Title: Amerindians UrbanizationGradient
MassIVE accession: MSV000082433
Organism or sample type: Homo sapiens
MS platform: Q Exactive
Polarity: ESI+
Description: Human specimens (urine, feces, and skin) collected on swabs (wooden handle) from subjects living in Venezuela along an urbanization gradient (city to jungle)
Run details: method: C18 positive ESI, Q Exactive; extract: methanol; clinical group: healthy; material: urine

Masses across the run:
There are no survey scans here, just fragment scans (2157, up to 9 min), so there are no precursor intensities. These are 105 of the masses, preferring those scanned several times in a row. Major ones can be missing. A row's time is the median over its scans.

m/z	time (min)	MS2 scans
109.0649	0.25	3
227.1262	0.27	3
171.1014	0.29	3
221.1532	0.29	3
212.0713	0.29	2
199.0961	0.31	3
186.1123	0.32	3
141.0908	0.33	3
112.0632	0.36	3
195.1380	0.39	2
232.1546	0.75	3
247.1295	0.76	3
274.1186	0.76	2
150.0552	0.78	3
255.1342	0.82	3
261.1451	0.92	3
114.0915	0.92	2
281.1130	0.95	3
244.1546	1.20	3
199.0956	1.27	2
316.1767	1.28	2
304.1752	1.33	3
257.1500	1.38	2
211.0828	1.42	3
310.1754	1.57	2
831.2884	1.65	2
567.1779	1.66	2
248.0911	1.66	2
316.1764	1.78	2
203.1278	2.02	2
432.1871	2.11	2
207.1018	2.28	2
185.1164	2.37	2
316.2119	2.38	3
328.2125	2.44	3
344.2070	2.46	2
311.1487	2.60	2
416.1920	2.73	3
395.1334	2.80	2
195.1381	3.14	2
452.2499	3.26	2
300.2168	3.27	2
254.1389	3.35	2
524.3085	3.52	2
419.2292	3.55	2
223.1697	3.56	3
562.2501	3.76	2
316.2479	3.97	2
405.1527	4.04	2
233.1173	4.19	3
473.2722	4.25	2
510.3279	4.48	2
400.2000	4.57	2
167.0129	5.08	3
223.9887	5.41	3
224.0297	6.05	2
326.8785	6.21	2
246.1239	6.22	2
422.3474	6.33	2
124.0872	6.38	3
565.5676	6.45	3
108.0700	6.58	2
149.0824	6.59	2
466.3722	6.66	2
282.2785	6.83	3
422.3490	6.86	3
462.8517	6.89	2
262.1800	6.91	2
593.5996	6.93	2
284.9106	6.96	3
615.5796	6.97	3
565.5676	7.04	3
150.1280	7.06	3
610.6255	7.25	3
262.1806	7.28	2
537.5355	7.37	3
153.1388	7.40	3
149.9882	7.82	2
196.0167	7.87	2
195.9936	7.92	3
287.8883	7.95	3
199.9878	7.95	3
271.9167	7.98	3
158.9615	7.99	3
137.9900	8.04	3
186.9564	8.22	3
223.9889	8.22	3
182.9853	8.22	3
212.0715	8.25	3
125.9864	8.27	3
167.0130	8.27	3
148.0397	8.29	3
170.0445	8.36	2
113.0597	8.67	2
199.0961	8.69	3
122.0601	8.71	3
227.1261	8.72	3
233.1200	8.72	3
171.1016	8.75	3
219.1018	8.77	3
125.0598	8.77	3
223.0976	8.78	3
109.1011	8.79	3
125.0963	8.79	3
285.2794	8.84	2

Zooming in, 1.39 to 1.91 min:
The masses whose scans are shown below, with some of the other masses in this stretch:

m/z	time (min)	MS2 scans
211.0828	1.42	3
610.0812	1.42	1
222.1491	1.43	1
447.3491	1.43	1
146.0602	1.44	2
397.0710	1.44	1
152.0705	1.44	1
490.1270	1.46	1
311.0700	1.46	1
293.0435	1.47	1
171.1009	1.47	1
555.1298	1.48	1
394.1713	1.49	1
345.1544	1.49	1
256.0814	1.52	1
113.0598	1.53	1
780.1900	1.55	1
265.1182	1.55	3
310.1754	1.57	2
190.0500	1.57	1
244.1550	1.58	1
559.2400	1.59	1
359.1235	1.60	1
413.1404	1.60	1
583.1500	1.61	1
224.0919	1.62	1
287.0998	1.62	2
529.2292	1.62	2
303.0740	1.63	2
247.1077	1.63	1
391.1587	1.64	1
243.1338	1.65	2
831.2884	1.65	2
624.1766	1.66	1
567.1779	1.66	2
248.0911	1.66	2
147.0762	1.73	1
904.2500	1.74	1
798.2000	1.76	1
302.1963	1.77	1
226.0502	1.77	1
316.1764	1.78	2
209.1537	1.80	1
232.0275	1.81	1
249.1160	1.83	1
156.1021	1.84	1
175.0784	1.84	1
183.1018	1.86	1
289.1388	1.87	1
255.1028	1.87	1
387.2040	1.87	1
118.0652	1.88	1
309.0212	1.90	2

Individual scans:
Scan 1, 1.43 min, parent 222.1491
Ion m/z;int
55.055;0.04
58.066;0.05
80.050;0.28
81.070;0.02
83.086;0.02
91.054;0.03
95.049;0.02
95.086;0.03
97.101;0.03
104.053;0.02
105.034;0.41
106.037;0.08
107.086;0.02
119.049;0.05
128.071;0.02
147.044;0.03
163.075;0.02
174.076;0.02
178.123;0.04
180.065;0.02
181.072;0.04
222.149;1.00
Ion formula C13H20NO2+; adduct and structure open.
Chance of each structure for C13H20NO2 [M]+:
33% 8-pyridin-1-ium-1-yloctanoic acid, O=C(O)CCCCCCC[n+]1ccccc1
67% not listed
Peak assignments:
222.149 precursor
178.123 C11H16NO+ (C2H4O lost)
163.075 C10H11O2+ (C3H9N lost)
128.071 C6H10NO2+ (C7H10 lost)
119.049 C8H7O+ (C5H13NO lost)
107.086 C8H11+ (C5H9NO2 lost)
105.034 C7H5O+ (C6H15NO lost)
97.101 C7H13+ (C6H7NO2 lost)
95.086 C7H11+ (C6H9NO2 lost)
95.049 C6H7O+ (C7H13NO lost)
91.054 C7H7+ (C6H13NO2 lost)
83.086 C6H11+ (C7H9NO2 lost)
81.070 C6H9+ (C7H11NO2 lost)
80.050 C5H6N+ (C8H14O2 lost)
58.066 C3H8N+ (C10H12O2 lost)
55.055 C4H7+ (C9H13NO2 lost)

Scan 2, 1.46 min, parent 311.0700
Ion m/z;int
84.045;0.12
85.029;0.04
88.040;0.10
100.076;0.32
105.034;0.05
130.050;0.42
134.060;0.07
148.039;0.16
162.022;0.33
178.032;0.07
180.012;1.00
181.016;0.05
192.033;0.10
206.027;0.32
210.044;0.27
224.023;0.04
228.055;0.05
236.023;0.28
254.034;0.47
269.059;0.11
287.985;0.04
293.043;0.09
Precursor loses C2H2O to 269.059. Small ions: 130.050 C5H8NO3+, 88.040 C3H6NO2+, 84.045 C4H6NO+.

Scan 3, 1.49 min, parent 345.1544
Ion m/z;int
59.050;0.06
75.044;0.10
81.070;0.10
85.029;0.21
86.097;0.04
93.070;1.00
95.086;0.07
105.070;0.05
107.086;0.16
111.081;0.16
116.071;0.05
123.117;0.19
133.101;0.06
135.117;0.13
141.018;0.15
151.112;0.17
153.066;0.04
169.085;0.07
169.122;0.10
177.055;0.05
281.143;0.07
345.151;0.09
Ion formula probably C16H25O8+.
Peak assignments:
345.151 precursor
177.055 C10H9O3+
169.122 C10H17O2+ (C6H8O6 lost)
151.112 C10H15O+ (C6H10O7 lost)
141.018 C6H5O4+
135.117 C10H15+
133.101 C10H13+
123.117 C9H15+
111.081 C7H11O+
107.086 C8H11+
105.070 C8H9+
95.086 C7H11+
93.070 C7H9+
85.029 C4H5O2+
81.070 C6H9+
75.044 C3H7O2+
59.050 C3H7O+

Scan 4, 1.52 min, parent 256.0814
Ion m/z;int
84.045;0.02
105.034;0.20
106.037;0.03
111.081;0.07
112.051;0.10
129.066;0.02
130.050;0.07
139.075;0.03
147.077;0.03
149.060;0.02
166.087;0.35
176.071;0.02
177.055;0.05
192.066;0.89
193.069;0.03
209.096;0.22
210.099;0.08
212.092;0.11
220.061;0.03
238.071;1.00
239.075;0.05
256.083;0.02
Ion C11H14NO6+, likely [M+H]+ of C11H13NO6; structure open.
Chance of each structure for C11H13NO6 [M+H]+:
23% Caramboxin, COc1cc(O)c(C(=O)O)c(CC(N)C(=O)O)c1
77% not listed
Peak assignments:
256.083 precursor
238.071 C11H12NO5+ (H2O lost)
212.092 C10H14NO4+ (CO2 lost)
192.066 C10H10NO3+ (CH2O2 + H2O lost)
177.055 C10H9O3+ (CH5NO3 lost)
166.087 C9H12NO2+ (C2H2O4 lost)
130.050 C5H8NO3+ (C6H6O3 lost)
111.081 C7H11O+ (C4H3NO5 lost)
105.034 C7H5O+ (C4H9NO5 lost)

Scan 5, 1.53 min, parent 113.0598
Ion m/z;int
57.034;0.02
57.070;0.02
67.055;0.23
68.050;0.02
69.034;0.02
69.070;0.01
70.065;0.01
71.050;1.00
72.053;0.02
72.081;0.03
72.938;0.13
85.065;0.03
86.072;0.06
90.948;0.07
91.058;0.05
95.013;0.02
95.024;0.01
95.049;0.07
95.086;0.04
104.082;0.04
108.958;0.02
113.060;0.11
Ion formula C6H9O2+; adduct and structure open. Possibly formed in the source.
Peak assignments:
113.060 precursor
95.049 C6H7O+ (H2O lost)
71.050 C4H7O+ (C2H2O lost)
67.055 C5H7+ (CH2O2 lost)

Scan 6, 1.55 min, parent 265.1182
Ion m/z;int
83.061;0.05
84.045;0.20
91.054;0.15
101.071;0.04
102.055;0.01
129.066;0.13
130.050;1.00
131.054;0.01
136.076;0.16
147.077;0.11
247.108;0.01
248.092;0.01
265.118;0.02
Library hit: Phenylacetylglutamine; C13H16N2O4; [M+H]+; NC(=O)CCC(NC(=O)Cc1ccccc1)C(=O)O.
Peak assignments:
265.118 precursor
248.092 C13H14NO4+ (NH3 lost)
247.108 C13H15N2O3+ (H2O lost)
147.077 C5H11N2O3+ (C8H6O lost)
136.076 C8H10NO+ (C5H7NO3 lost)
130.050 C5H8NO3+ (C8H9NO lost)
129.066 C5H9N2O2+ (C8H8O2 lost)
102.055 C4H8NO2+ (C9H9NO2 lost)
101.071 C4H9N2O+ (C9H8O3 lost)
91.054 C7H7+ benzyl/tropylium
84.045 C4H6NO+ (C9H11NO3 lost)
83.061 C4H7N2+ (C9H10O4 lost)

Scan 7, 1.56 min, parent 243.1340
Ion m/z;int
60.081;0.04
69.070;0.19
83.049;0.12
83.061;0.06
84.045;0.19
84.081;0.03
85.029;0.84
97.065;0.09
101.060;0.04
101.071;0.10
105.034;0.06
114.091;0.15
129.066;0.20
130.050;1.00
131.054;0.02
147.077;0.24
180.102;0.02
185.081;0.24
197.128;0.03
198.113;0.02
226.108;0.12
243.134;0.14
Ion C11H19N2O4+, likely [M+H]+ of C11H18N2O4; structure open.
Peak assignments:
243.134 precursor
226.108 C11H16NO4+ (NH3 lost)
185.081 C9H13O4+ (C2H6N2 lost)
147.077 C5H11N2O3+ (C6H8O lost)
130.050 C5H8NO3+ (C6H11NO lost)
129.066 C5H9N2O2+ (C6H10O2 lost)
114.091 C6H12NO+ (C5H7NO3 lost)
105.034 C7H5O+
101.071 C4H9N2O+ (C7H10O3 lost)
101.060 C5H9O2+ (C6H10N2O2 lost)
97.065 C6H9O+ (C5H10N2O3 lost)
85.029 C4H5O2+ (C7H14N2O2 lost)
84.045 C4H6NO+ (C7H13NO3 lost)
83.061 C4H7N2+ (C7H12O4 lost)
83.049 C5H7O+ (C6H12N2O3 lost)
69.070 C5H9+ (C6H10N2O4 lost)
60.081 C3H10N+ (C8H9NO4 lost)

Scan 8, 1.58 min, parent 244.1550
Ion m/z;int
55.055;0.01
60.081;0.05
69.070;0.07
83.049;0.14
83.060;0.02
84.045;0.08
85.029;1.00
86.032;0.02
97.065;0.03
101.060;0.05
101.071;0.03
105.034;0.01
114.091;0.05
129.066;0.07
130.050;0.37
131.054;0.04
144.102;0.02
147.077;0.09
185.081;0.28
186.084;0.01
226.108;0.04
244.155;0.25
acylcarnitine; CAR 5:1; C12H21NO4; [M+H]+. Double-bond position and branching are not determined.
Peak assignments:
244.155 precursor
185.081 C9H13O4+ (C3H9N lost)
130.050 C5H8NO3+ (C7H14O lost)
114.091 C6H12NO+ (C6H10O3 lost)
101.060 C5H9O2+ (C7H13NO2 lost)
85.029 C4H5O2+ (C8H17NO2 lost)
84.045 C4H6NO+ (C8H16O3 lost)
83.049 C5H7O+ (C7H15NO3 lost)
69.070 C5H9+ (C7H13NO4 lost)
60.081 C3H10N+ (C9H12O4 lost)

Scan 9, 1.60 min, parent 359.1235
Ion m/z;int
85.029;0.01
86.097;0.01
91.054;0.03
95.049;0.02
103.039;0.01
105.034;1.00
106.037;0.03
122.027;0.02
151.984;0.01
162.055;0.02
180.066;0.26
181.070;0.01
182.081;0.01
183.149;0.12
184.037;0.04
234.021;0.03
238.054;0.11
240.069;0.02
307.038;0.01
Ion formula C18H19N2O6+; adduct and structure open.
Peak assignments:
180.066 C9H10NO3+ (C9H9NO3 lost)
105.034 C7H5O+

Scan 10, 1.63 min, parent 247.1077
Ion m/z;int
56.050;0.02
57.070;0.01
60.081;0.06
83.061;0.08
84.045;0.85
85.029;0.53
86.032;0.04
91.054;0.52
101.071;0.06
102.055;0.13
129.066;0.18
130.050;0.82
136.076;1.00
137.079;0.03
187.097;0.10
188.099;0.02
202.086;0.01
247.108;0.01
C13H16N2O4, seen as [M+H-H2O]+; assigned to Phenylacetylglutamine, NC(=O)CCC(NC(=O)Cc1ccccc1)C(=O)O.
Chance of each structure:
90% Phenylacetylglutamine, NC(=O)CCC(NC(=O)Cc1ccccc1)C(=O)O as [M+H-H2O]+
7% Antineoplaston A10, O=C1CCC(NC(=O)Cc2ccccc2)C(=O)N1 as [M+H]+
3% not listed
Peak assignments:
247.108 precursor
136.076 C8H10NO+ (C5H5NO2 lost)
130.050 C5H8NO3+ (C8H7N lost)
129.066 C5H9N2O2+ (C8H6O lost)
102.055 C4H8NO2+ (C9H7NO lost)
101.071 C4H9N2O+ (C9H6O2 lost)
91.054 C7H7+ benzyl/tropylium
85.029 C4H5O2+ (C9H10N2O lost)
84.045 C4H6NO+ (C9H9NO2 lost)
83.061 C4H7N2+ (C9H8O3 lost)
60.081 C3H10N+ (C10H5NO3 lost)

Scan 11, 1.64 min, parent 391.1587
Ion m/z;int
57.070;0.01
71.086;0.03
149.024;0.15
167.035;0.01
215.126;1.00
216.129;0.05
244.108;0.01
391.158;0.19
Ion C15H28NaO10+, likely [M+Na]+ of C15H28O10; structure open.
Peak assignments:
391.158 precursor
215.126 C9H20NaO4+ (C6H8O6 lost)
149.024 C8H5O3+

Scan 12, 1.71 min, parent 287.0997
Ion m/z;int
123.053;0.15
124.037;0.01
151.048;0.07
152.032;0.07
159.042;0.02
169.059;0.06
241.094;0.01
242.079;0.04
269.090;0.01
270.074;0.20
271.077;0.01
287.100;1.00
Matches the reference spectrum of Phenylacetylglutamine. Formula C13H16N2O4, ion [M+Na]+, structure c1cccc(CC(=O)NC(CCC(N)=O)C(=O)O)c1.
Peak assignments:
287.100 precursor
270.074 C13H13NNaO4+ (NH3 lost)
169.059 C5H10N2NaO3+ (C8H6O lost)
152.032 C5H7NNaO3+ (C8H9NO lost)
151.048 C5H8N2NaO2+ (C8H8O2 lost)
123.053 C4H8N2NaO+ (C9H8O3 lost)

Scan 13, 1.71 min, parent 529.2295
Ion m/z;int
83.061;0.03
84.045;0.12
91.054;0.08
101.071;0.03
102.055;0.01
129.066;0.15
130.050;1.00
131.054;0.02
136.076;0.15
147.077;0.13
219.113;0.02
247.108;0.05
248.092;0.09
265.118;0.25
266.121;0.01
Elutes with scan 12, and the two masses fit one molecule, C13H16N2O4, as [M+Na]+ there and [2M+H]+ here. That would make the ion C26H33N4O8+.
Peak assignments:
265.118 C13H17N2O4+
248.092 C13H14NO4+
247.108 C13H15N2O3+
147.077 C5H11N2O3+
136.076 C8H10NO+
130.050 C5H8NO3+
129.066 C5H9N2O2+
91.054 C7H7+
84.045 C4H6NO+

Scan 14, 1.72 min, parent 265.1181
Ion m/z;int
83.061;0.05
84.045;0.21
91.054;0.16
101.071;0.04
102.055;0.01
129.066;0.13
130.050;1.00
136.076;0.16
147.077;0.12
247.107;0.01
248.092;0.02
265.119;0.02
Neutral formula C13H16N2O4 ([M+H]+); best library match Phenylacetylglutamine, SMILES NC(=O)CCC(NC(=O)Cc1ccccc1)C(=O)O. Regioisomers cannot be ruled out by MS2.
Peak assignments:
265.119 precursor
248.092 C13H14NO4+ (NH3 lost)
247.107 C13H15N2O3+ (H2O lost)
147.077 C5H11N2O3+ (C8H6O lost)
136.076 C8H10NO+ (C5H7NO3 lost)
130.050 C5H8NO3+ (C8H9NO lost)
129.066 C5H9N2O2+ (C8H8O2 lost)
102.055 C4H8NO2+ (C9H9NO2 lost)
101.071 C4H9N2O+ (C9H8O3 lost)
91.054 C7H7+ benzyl/tropylium
84.045 C4H6NO+ (C9H11NO3 lost)
83.061 C4H7N2+ (C9H10O4 lost)

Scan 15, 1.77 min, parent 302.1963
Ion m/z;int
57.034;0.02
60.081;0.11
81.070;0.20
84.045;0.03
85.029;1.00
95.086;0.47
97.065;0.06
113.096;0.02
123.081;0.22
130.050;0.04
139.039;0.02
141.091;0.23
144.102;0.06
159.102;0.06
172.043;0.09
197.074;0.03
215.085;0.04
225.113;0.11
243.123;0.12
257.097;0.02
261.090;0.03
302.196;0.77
Fragments are those of a acylcarnitine. Mass fits CAR 8:1;O, C15H27NO5, as [M+H]+.
Peak assignments:
302.196 precursor
243.123 C12H19O5+ (C3H9N lost)
225.113 C12H17O4+
159.102 C8H15O3+ (C7H13NO2 lost)
144.102 C7H14NO2+ (C8H14O3 lost)
141.091 C8H13O2+ (C7H15NO3 lost)
130.050 C5H8NO3+ (C10H20O2 lost)
123.081 C8H11O+ (C7H17NO4 lost)
97.065 C6H9O+
95.086 C7H11+
85.029 C4H5O2+
81.070 C6H9+
60.081 C3H10N+

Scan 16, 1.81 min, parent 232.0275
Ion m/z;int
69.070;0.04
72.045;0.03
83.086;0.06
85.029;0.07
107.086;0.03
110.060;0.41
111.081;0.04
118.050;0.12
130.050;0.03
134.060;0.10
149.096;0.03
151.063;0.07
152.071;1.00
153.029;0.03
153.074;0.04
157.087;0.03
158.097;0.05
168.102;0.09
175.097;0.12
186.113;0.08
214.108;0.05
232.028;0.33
Ion C8H10NO5S+, likely [M+H]+ of C8H9NO5S; structure open.
Chance of each structure for C8H9NO5S [M+H]+:
28% Paracetamol sulfate, CC(=O)Nc1ccc(OS(=O)(=O)O)cc1
5% CC(=O)c1cc(N)ccc1OS(=O)(=O)O (in silico)
67% not listed
Peak assignments:
232.028 precursor
152.071 C8H10NO2+ (SO3 lost)
134.060 C8H8NO+ (H2O4S lost)
118.050 C4H8NO3+ (C4H2O2S lost)
110.060 C6H8NO+ (C2H2O4S lost)
85.029 C4H5O2+ (C4H5NO3S lost)

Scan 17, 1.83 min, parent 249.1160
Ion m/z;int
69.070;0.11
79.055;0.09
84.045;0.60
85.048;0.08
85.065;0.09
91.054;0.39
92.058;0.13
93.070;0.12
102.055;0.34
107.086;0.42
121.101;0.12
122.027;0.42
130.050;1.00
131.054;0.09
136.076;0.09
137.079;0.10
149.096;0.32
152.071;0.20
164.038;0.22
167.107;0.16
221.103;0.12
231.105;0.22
Precursor loses H2O to 231.105. Small ions: 121.101 C9H13+, 107.086 C8H11+, 93.070 C7H9+, 91.054 C7H7+, 85.065 C5H9O+, 79.055 C6H7+, 69.070 C5H9+. Often a marker: 91.054 (benzyl or tropylium); isomers are possible.

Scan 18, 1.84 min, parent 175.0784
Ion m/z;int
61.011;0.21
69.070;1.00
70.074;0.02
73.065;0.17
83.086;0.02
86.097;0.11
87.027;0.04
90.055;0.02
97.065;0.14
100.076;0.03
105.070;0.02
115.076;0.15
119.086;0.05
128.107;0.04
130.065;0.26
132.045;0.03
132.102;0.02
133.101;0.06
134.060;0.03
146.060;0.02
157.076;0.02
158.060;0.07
Small ions: 73.065 C4H9O+, 69.070 C5H9+.

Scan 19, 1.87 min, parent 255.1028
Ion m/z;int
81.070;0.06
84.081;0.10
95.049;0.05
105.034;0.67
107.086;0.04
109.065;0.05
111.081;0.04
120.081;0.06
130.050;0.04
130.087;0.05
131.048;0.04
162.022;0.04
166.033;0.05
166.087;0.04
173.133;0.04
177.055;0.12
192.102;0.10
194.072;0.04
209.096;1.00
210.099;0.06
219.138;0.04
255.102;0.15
[M+H]+ of C16H14O3; probably Ketoprofen, CC(C(=O)O)c1cccc(C(=O)c2ccccc2)c1 or a near isomer.
Chance of each structure for C16H14O3 [M+H]+:
43% Ketoprofen, CC(C(=O)O)c1cccc(C(=O)c2ccccc2)c1
18% 2-(9H-xanthen-2-yl)propanoic acid, CC(C(=O)O)c1ccc2c(c1)Cc1ccccc1O2
4% 4-benzoyl-1,2,3,3a-tetrahydropentalene-1-carboxylic acid, O=C(C1=CC=C2C(C(=O)O)CCC12)c1ccccc1
35% not listed
Peak assignments:
255.102 precursor
209.096 C15H13O+ (CH2O2 lost)
177.055 C10H9O3+ (C6H6 lost)
109.065 C7H9O+ (C9H6O2 lost)
107.086 C8H11+ (C8H4O3 lost)
105.034 C7H5O+ (C9H10O2 lost)
95.049 C6H7O+ (C10H8O2 lost)
81.070 C6H9+ (C10H6O3 lost)

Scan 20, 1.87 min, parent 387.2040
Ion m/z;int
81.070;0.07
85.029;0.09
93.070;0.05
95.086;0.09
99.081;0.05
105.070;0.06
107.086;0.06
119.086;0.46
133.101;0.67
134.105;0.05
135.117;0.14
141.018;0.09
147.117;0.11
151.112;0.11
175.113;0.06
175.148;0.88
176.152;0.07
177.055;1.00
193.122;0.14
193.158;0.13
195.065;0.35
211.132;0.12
Ion C19H31O8+, likely [M+H]+ of C19H30O8; structure open.
Peak assignments:
195.065 C10H11O4+ (C9H20O4 lost)
193.122 C12H17O2+ (C7H14O6 lost)
177.055 C10H9O3+
175.148 C13H19+
175.113 C12H15O+
151.112 C10H15O+
147.117 C11H15+
141.018 C6H5O4+
135.117 C10H15+
133.101 C10H13+
119.086 C9H11+
107.086 C8H11+
105.070 C8H9+
99.081 C6H11O+
95.086 C7H11+
93.070 C7H9+
85.029 C4H5O2+
81.070 C6H9+

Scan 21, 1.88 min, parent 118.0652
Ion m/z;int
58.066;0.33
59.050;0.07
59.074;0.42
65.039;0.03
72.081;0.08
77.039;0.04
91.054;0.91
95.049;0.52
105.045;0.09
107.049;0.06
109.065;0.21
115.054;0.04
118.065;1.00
Ion formula C8H8N+; adduct and structure open.

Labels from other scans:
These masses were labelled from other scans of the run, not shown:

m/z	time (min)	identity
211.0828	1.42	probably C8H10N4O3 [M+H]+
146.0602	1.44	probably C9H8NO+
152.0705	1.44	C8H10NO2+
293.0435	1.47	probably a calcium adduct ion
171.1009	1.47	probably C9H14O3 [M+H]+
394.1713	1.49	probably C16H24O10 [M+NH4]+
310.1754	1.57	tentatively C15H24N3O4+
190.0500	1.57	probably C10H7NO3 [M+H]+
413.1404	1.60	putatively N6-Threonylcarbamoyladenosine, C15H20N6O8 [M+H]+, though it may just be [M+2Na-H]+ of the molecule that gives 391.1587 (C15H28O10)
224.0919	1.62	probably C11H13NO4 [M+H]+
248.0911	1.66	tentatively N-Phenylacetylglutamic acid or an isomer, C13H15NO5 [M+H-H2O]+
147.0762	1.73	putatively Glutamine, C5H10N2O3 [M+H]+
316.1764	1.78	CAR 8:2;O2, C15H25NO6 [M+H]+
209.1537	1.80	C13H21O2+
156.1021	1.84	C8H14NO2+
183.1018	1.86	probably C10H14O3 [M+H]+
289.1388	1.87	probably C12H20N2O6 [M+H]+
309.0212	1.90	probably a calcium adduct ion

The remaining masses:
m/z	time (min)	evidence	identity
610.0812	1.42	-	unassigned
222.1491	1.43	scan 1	C13H20NO2+
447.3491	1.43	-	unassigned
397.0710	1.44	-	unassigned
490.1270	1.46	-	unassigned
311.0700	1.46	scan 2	unassigned
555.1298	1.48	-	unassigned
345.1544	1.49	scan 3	tentatively C16H25O8+
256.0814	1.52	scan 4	probably C11H13NO6 [M+H]+
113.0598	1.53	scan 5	C6H9O2+
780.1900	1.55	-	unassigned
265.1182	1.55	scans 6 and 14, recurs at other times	putatively Phenylacetylglutamine, C13H16N2O4 [M+H]+ (perhaps background, or a peak's tail)
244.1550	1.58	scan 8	CAR 5:1, C12H21NO4 [M+H]+
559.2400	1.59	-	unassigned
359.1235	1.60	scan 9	C18H19N2O6+
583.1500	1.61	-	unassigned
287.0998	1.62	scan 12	putatively Phenylacetylglutamine, C13H16N2O4 [M+Na]+
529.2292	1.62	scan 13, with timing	probably [2M+H]+ of the molecule that gives 287.0998 (putatively Phenylacetylglutamine)
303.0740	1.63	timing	probably [M+K]+ of the molecule that gives 287.0998 (putatively Phenylacetylglutamine)
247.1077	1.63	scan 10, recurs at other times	Phenylacetylglutamine, C13H16N2O4 [M+H-H2O]+ (perhaps background, or a peak's tail)
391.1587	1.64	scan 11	probably C15H28O10 [M+Na]+
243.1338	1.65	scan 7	probably C11H18N2O4 [M+H]+
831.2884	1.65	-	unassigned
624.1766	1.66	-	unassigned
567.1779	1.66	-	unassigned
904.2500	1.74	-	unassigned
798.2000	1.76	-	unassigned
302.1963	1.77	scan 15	CAR 8:1;O, C15H27NO5 [M+H]+
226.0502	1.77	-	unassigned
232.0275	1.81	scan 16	probably C8H9NO5S [M+H]+
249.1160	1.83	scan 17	unassigned
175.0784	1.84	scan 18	unassigned
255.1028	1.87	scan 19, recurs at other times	likely Ketoprofen or an isomer, C16H14O3 [M+H]+ (perhaps background, or a peak's tail)
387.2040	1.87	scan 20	probably C19H30O8 [M+H]+
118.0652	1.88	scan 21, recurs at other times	probably C8H8N+ (perhaps background, or a peak's tail)

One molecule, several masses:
- At 1.62 min, 3 masses probably come from one molecule, putatively Phenylacetylglutamine (C13H16N2O4): 287.0998 [M+Na]+, 303.0740 [M+K]+ and 529.2292 [2M+H]+.